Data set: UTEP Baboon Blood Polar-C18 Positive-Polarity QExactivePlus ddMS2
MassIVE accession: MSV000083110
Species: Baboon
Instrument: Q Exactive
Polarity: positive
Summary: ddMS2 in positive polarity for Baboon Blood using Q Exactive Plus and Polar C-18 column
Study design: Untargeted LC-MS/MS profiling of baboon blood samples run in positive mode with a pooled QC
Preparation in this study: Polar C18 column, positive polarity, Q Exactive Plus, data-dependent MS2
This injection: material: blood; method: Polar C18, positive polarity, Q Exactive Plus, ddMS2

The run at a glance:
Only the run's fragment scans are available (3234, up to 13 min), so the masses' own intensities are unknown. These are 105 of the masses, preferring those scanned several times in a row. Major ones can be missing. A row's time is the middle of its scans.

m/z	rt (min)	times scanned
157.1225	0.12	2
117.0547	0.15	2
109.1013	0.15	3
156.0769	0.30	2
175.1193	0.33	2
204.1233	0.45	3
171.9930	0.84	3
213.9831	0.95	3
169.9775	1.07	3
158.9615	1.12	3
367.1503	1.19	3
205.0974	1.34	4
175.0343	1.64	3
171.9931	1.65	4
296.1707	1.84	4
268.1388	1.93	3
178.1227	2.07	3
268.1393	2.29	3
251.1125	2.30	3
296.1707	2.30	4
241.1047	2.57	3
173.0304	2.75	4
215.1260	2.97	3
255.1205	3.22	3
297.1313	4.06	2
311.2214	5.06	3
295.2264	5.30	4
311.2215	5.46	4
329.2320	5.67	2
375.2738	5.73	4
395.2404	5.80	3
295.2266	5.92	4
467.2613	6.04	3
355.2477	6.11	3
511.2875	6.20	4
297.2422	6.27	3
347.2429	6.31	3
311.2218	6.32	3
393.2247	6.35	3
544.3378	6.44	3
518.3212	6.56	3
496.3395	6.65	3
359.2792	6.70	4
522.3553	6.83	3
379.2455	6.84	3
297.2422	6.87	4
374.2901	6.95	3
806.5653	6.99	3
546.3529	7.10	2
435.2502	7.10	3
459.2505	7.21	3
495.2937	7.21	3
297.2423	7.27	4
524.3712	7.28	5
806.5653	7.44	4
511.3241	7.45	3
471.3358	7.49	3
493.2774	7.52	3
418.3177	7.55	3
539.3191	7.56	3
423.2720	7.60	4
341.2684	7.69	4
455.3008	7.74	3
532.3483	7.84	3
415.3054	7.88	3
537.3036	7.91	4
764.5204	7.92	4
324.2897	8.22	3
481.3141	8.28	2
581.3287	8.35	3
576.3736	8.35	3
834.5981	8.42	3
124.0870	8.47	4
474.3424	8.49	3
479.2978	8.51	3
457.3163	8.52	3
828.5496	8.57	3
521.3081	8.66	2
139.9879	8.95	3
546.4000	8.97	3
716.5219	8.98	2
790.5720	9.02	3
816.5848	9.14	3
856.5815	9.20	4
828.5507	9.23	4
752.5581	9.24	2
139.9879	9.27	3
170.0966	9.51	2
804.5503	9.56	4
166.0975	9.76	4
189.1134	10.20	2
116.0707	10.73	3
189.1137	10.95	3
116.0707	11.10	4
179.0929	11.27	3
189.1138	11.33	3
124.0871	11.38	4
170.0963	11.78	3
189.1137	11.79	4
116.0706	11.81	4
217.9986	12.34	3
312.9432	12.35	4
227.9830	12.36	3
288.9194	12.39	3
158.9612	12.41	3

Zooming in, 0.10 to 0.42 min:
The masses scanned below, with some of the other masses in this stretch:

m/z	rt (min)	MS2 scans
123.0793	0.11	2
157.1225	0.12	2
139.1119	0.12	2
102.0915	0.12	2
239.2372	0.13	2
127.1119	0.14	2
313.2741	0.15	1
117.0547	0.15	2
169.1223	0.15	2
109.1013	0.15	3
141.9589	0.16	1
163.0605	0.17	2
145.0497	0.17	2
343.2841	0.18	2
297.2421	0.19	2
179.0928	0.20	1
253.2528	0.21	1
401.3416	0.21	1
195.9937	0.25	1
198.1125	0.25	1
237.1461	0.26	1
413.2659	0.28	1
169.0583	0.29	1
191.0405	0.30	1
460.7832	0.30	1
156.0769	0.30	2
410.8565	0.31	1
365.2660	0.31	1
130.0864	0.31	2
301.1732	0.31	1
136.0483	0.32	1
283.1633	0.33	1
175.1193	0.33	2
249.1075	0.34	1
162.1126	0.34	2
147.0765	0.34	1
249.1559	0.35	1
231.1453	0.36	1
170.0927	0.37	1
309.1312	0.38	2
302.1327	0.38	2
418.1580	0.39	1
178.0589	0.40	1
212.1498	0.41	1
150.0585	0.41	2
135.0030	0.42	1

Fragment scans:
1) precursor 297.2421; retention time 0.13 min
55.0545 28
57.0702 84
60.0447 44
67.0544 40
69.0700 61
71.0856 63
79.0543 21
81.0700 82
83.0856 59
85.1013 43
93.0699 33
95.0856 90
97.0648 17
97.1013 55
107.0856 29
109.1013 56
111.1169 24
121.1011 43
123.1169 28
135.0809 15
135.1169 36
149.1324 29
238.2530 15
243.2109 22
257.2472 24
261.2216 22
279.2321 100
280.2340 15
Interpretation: Composition C18H33O3+; not identified further. (p = 1.00).
Peaks: 279.2321: C18H31O2+ (loss of H2O) | 261.2216: C18H29O+ (loss of 2 H2O) | 243.2109: C18H27+ (loss of 3 H2O) | 149.1324: C11H17+ (loss of C7H16O3) | 135.1169: C10H15+ (loss of C8H18O3) | 135.0809: C9H11O+ | 123.1169: C9H15+ (loss of C9H18O3) | 121.1011: C9H13+ (loss of C9H20O3) | 111.1169: C8H15+ (loss of C10H18O3) | 109.1013: C8H13+ (loss of C10H20O3) | 107.0856: C8H11+ (loss of C10H22O3) | 97.1013: C7H13+ | 97.0648: C6H9O+ | 95.0856: C7H11+ | 93.0699: C7H9+ | 85.1013: C6H13+ | 83.0856: C6H11+ | 81.0700: C6H9+ | 79.0543: C6H7+ | 71.0856: C5H11+ | 69.0700: C5H9+ | 67.0544: C5H7+ | 57.0702: C4H9+ | 55.0545: C4H7+

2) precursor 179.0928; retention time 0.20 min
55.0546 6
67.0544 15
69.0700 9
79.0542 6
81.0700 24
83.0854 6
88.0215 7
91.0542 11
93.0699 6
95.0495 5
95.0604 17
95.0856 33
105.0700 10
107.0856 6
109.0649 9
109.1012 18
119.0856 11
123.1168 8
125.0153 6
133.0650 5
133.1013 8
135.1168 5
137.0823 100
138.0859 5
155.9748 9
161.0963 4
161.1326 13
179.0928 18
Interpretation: Ion formula probably C8H11N4O+. (p = 0.60).
Peaks: 179.0928: precursor | 137.0823: C6H9N4+ (loss of C2H2O) | 95.0604: C5H7N2+ (loss of C3H4N2O) | 95.0495: C6H7O+ (loss of C2H4N4) | 83.0854: C6H11+ (loss of C2N4O) | 81.0700: C6H9+ (loss of C2H2N4O) | 79.0542: C6H7+ (loss of C2H4N4O) | 69.0700: C5H9+ (loss of C3H2N4O) | 67.0544: C5H7+ (loss of C3H4N4O) | 55.0546: C4H7+ (loss of C4H4N4O)

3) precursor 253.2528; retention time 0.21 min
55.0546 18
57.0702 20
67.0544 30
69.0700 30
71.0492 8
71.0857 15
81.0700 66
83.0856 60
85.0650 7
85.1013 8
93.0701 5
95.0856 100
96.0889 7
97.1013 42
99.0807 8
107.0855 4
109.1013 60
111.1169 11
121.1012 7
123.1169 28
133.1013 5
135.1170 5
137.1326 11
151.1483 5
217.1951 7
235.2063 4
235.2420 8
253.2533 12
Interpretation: Composition C17H33O+; not identified further. (p = 1.00).
Peaks: 253.2533: precursor | 235.2420: C17H31+ (loss of H2O) | 151.1483: C11H19+ (loss of C6H14O) | 137.1326: C10H17+ (loss of C7H16O) | 135.1170: C10H15+ | 123.1169: C9H15+ (loss of C8H18O) | 121.1012: C9H13+ | 111.1169: C8H15+ (loss of C9H18O) | 109.1013: C8H13+ (loss of C9H20O) | 107.0855: C8H11+ | 99.0807: C6H11O+ (loss of C11H22) | 97.1013: C7H13+ (loss of C10H20O) | 95.0856: C7H11+ (loss of C10H22O) | 93.0701: C7H9+ | 85.1013: C6H13+ (loss of C11H20O) | 85.0650: C5H9O+ (loss of C12H24) | 83.0856: C6H11+ (loss of C11H22O) | 81.0700: C6H9+ (loss of C11H24O) | 71.0857: C5H11+ (loss of C12H22O) | 71.0492: C4H7O+ (loss of C13H26) | 69.0700: C5H9+ (loss of C12H24O) | 67.0544: C5H7+ (loss of C12H26O) | 57.0702: C4H9+ (loss of C13H24O) | 55.0546: C4H7+ (loss of C13H26O)

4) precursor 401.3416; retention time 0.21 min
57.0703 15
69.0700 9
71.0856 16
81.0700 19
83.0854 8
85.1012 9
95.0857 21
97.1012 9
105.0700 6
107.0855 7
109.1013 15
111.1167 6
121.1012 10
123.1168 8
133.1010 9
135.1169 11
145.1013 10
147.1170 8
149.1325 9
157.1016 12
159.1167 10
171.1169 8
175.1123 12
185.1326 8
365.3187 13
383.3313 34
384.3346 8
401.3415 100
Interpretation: Likely formula C27H44O2 ([M+H]+, ion C27H45O2+). (p = 0.86). Likely class: Steroids and steroid derivatives.
Peaks: 401.3415: precursor | 383.3313: C27H43O+ (loss of H2O) | 185.1326: C14H17+ | 175.1123: C12H15O+ | 171.1169: C13H15+ | 159.1167: C12H15+ | 157.1016: C12H13+ | 149.1325: C11H17+ | 147.1170: C11H15+ | 145.1013: C11H13+ | 135.1169: C10H15+ | 133.1010: C10H13+ | 123.1168: C9H15+ | 121.1012: C9H13+ | 111.1167: C8H15+ | 109.1013: C8H13+ | 107.0855: C8H11+ | 105.0700: C8H9+ | 97.1012: C7H13+ | 95.0857: C7H11+ | 85.1012: C6H13+ | 83.0854: C6H11+ | 81.0700: C6H9+ | 71.0856: C5H11+ | 69.0700: C5H9+ | 57.0703: C4H9+
Possible structures (probability): CC(C)CCCC(C)C1CCC2C3C=CC45OC4C(O)CCC5(C)C3CCC12C as [M+H]+ 0.09 | 7-Oxocholesterol, CC(C)CCCC(C)C1CCC2C3C(=O)C=C4CC(O)CCC4(C)C3CCC12C as [M+H]+ 0.07 | CC(C)CCCC(C)C1CCC2C3C(=O)C4OC45CCCCC5(C)C3CCC12C as [M+H]+ 0.07 | CC(C)CCCC(C)C1CCC2C3C(C=O)=C4CC(O)CCC4(C)C3CCC12C as [M+H]+ 0.06 | cholestan-6-oxo-3,5-diol (LMST01010126), CC(C)CCCC(C)C1CCC2C3CC(=O)C4(O)CC(O)CCC4(C)C3CCC12C as [M+H-H2O]+ 0.06 | none of these 0.65

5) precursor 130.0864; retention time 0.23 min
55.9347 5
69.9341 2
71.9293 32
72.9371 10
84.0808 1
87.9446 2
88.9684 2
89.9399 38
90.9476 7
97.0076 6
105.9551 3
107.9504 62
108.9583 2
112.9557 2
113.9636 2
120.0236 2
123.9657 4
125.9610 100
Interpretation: Composition C6H12NO2+; not identified further. This scan alone may not settle the call. Some main peaks are unassigned, so the spectrum may be mixed.

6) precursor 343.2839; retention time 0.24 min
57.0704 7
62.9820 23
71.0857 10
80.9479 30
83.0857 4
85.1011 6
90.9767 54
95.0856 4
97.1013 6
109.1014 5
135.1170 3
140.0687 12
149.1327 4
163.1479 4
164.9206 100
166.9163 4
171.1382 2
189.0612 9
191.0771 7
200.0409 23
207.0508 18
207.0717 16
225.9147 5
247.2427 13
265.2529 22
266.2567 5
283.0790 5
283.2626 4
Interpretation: Composition C20H39O4+; not identified further. This scan alone may not settle the call. Some main peaks are unassigned, so the spectrum may be mixed.

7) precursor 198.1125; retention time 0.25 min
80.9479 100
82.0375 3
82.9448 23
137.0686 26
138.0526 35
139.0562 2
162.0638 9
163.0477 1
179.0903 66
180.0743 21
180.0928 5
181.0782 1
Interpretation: Ion formula probably C10H16NO3+. This scan alone may not settle the call. Some main peaks are unassigned, so the spectrum may be mixed.

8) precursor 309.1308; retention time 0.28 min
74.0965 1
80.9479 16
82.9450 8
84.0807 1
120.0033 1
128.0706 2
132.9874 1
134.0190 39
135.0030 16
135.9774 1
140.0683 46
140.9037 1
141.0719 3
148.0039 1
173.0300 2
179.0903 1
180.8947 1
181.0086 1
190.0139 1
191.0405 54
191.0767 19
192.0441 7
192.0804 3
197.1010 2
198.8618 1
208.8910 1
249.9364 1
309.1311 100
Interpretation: Ion formula probably C14H22NaO6+. This ion alone may not settle the call. Some main peaks are unassigned, so the spectrum may be mixed.

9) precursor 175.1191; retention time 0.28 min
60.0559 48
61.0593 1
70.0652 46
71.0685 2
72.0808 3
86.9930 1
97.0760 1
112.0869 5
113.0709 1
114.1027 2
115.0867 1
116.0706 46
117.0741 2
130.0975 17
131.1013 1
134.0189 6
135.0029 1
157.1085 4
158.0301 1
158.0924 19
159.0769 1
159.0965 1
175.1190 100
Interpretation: Putatively Arginine (C6H14N4O2, [M+H]+): N(CCCC(N)C(=O)O)C(=N)N. Compound class: Organic acids and derivatives / Carboxylic acids and derivatives.
Peaks: 175.1190: precursor | 158.0924: C6H12N3O2+ (loss of NH3) | 157.1085: C6H13N4O+ (loss of H2O) | 130.0975: C5H12N3O+ (loss of CH3NO) | 116.0706: C5H10NO2+ from *CCCC(N)C(=O)O | 115.0867: C5H11N2O+ (loss of CH4N2O) | 114.1027: C5H12N3+ (loss of CH3NO2) | 113.0709: C5H9N2O+ (loss of CH6N2O) | 112.0869: C5H10N3+ (loss of CH5NO2) | 72.0808: C4H10N+ (loss of C2H5N3O2) | 70.0652: C4H8N+ (loss of C2H7N3O2)

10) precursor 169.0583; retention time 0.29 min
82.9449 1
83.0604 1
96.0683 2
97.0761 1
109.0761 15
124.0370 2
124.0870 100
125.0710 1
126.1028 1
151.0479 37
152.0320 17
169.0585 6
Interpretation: Composition C5H10N2NaO3+; not identified further. Some main peaks are unassigned, so the spectrum may be mixed.

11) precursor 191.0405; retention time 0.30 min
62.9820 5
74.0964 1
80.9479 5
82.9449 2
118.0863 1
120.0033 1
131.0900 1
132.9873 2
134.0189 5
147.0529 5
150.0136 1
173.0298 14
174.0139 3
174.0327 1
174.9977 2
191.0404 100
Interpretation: Mass differences fit NH3 to 174.0139, H2O to 173.0298.

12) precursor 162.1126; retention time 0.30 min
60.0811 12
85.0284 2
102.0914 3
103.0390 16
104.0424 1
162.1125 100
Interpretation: Composition C7H16NO3+; not identified further. (p = 1.00).
Peaks: 162.1125: precursor | 103.0390: C4H7O3+ (loss of C3H9N) | 102.0914: C5H12NO+ (loss of C2H4O2) | 85.0284: C4H5O2+ | 60.0811: C3H10N+ (loss of C4H6O3)

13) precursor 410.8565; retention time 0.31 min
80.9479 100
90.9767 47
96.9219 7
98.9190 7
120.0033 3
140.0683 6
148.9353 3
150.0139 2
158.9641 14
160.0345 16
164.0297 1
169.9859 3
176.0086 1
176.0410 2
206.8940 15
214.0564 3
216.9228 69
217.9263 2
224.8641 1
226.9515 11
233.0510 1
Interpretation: Likely inorganic or metal-containing ion. (p = 0.80)

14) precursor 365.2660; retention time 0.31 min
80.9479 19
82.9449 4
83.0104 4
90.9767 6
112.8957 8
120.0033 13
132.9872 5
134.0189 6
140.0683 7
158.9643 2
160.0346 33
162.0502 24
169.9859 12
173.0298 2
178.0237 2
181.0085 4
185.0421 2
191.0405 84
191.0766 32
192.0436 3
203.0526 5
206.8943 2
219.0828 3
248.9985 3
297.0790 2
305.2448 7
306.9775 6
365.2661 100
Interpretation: Ion formula probably C20H38NaO4+. This ion alone may not settle the call. Some main peaks are unassigned, so the spectrum may be mixed.

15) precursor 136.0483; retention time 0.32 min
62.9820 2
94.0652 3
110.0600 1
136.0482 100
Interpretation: Ion formula probably C4H7N3NaO+. This ion alone may not settle the call.

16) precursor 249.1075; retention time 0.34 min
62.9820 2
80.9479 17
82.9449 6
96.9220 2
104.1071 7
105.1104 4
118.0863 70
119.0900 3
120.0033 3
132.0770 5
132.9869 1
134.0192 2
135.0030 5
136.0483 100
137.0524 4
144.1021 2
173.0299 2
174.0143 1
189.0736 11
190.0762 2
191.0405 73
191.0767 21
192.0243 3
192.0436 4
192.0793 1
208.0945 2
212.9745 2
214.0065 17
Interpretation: Ion formula probably C8H14N6NaO2+. (p = 0.53).
Peaks: 191.0405: C5H6N5NaO2+• | 136.0483: C4H7N3NaO+ (loss of C4H7N3O) | 132.0770: C4H10N3O2+ (loss of C4H4N3Na) | 118.0863: C5H12NO2+ (loss of C3H2N5Na) | 104.1071: C5H14NO+ (loss of C3N5NaO)

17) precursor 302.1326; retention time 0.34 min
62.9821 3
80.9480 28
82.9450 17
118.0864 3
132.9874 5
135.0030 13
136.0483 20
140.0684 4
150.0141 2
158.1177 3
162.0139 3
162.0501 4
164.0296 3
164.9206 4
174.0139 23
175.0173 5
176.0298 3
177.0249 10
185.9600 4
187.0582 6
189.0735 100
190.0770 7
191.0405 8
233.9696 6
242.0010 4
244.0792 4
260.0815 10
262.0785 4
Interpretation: Tentative formulas, best first: C16H20N3OS+ 0.28.

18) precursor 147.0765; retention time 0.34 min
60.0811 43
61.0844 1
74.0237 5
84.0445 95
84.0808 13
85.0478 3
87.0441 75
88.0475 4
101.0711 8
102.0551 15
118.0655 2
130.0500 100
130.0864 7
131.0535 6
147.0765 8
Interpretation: Likely Glutamine, NC(=O)CCC(N)C(=O)O (C5H10N2O3, [M+H]+). (p = 0.86). Likely class: Carboxylic acids and derivatives.
Peaks: 147.0765: precursor | 130.0500: C5H8NO3+ (loss of NH3) | 102.0551: C4H8NO2+ (loss of CH3NO) | 101.0711: C4H9N2O+ (loss of CH2O2) | 87.0441: C4H7O2+ (loss of CH4N2O) | 84.0445: C4H6NO+ (loss of CH5NO2) | 74.0237: C2H4NO2+ (loss of C3H7NO) | 60.0811: C3H10N+ (loss of C2HNO3)
Possible structures for C5H10N2O3 [M+H]+ (probability): Glutamine, NC(=O)CCC(N)C(=O)O 0.86 | none of these 0.14

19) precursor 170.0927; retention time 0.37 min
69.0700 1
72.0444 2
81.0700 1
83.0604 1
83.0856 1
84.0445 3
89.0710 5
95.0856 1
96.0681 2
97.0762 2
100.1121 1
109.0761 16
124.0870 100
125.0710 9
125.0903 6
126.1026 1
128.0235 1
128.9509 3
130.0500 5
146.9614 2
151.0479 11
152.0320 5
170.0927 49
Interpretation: Neutral formula C7H11N3O2 ([M+H]+); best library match 1-Methyl-L-histidine, SMILES Cn1cnc(CC(N)C(=O)O)c1. Alternative with the same formula: 3-methylhistidine (Cn1cncc1CC(N)C(=O)O). Belongs to Organic acids and derivatives > Carboxylic acids and derivatives.
Peaks: 170.0927: precursor | 125.0710: C6H9N2O+ (loss of CH3NO) | 124.0870: C6H10N3+ (loss of CH2O2) | 109.0761: C6H9N2+ (loss of CH3NO2) | 97.0762: C5H9N2+ (loss of C2H3NO2) | 89.0710: C3H9N2O+ (loss of C4H3NO) | 83.0604: C4H7N2+ (loss of C3H5NO2) | 72.0444: C3H6NO+ (loss of C4H6N2O)

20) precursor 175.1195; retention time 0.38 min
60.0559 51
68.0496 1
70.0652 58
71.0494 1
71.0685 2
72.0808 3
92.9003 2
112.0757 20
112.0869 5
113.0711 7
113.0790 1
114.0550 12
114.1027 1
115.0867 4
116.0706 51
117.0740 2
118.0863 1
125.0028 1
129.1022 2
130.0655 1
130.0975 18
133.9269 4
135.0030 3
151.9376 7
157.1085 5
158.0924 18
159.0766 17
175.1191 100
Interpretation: Level 3: C6H14N4O2 | [M+H]+ | Arginine or isomer | N=C(N)NCCCC(N)C(=O)O. (Organic acids and derivatives > Carboxylic acids and derivatives).
Peaks: 175.1191: precursor | 158.0924: C6H12N3O2+ (loss of NH3) | 157.1085: C6H13N4O+ (loss of H2O) | 130.0975: C5H12N3O+ (loss of CH3NO) | 116.0706: C5H10NO2+ (loss of CH5N3) | 115.0867: C5H11N2O+ (loss of CH4N2O) | 114.1027: C5H12N3+ (loss of CH3NO2) | 113.0711: C5H9N2O+ (loss of CH6N2O) | 112.0869: C5H10N3+ (loss of CH5NO2) | 72.0808: C4H10N+ (loss of C2H5N3O2) | 70.0652: C4H8N+ (loss of C2H7N3O2)

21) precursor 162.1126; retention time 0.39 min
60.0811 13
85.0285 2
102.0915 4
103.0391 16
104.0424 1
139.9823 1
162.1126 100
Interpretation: Composition C7H16NO3+; not identified further. (p = 1.00).
Peaks: 162.1126: precursor | 103.0391: C4H7O3+ (loss of C3H9N) | 102.0915: C5H12NO+ (loss of C2H4O2) | 85.0285: C4H5O2+ | 60.0811: C3H10N+ (loss of C4H6O3)

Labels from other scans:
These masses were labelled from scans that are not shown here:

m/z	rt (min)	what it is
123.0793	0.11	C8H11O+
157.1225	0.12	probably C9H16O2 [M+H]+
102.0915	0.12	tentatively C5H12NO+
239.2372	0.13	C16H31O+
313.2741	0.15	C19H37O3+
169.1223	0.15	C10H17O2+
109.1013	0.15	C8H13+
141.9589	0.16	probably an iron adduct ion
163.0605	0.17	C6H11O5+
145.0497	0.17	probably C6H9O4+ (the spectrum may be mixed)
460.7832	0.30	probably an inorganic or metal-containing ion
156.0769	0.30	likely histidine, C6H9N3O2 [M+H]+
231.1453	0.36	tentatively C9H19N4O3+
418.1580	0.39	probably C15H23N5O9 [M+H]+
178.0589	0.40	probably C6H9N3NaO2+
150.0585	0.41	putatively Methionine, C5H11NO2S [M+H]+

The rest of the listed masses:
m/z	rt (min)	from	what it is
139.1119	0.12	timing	probably [M+H-H2O]+ of the molecule that gives 157.1225 (C9H16O2)
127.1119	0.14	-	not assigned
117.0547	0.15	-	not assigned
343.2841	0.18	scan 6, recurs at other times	probably C20H39O4+ (the spectrum may be mixed) (perhaps background, or a peak's tail)
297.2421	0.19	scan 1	C18H33O3+
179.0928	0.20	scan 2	tentatively C8H11N4O+
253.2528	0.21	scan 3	C17H33O+
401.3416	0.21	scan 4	probably C27H44O2 [M+H]+
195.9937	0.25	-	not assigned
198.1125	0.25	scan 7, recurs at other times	tentatively C10H16NO3+ (the spectrum may be mixed) (perhaps background, or a peak's tail)
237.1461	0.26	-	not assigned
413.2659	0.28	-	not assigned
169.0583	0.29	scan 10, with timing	probably [M+Na]+ of the molecule that gives 147.0765 (likely Glutamine)
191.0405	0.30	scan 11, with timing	probably [M+2Na-H]+ of the molecule that gives 147.0765 (likely Glutamine)
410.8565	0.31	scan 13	probably an inorganic or metal-containing ion
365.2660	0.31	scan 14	tentatively C20H38NaO4+ (the spectrum may be mixed)
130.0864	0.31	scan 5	probably C6H12NO2+ (the spectrum may be mixed)
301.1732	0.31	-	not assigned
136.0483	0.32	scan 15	tentatively C4H7N3NaO+
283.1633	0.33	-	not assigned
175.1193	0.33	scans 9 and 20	putatively Arginine, C6H14N4O2 [M+H]+
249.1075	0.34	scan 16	tentatively C8H14N6NaO2+
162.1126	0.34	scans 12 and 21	C7H16NO3+
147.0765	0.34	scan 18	likely Glutamine, C5H10N2O3 [M+H]+
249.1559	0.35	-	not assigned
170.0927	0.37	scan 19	putatively 1-Methyl-L-histidine or an isomer, C7H11N3O2 [M+H]+
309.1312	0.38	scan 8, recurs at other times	tentatively C14H22NaO6+ (the spectrum may be mixed) (perhaps background, or a peak's tail)
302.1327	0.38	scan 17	not assigned
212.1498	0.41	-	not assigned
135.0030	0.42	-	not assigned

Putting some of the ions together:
- At 0.12 min, 2 masses probably come from one molecule, C9H16O2: 157.1225 [M+H]+ and 139.1119 [M+H-H2O]+.
- At 0.34 min, 3 masses probably come from one molecule, likely Glutamine (C5H10N2O3): 147.0765 [M+H]+, 169.0583 [M+Na]+ and 191.0405 [M+2Na-H]+.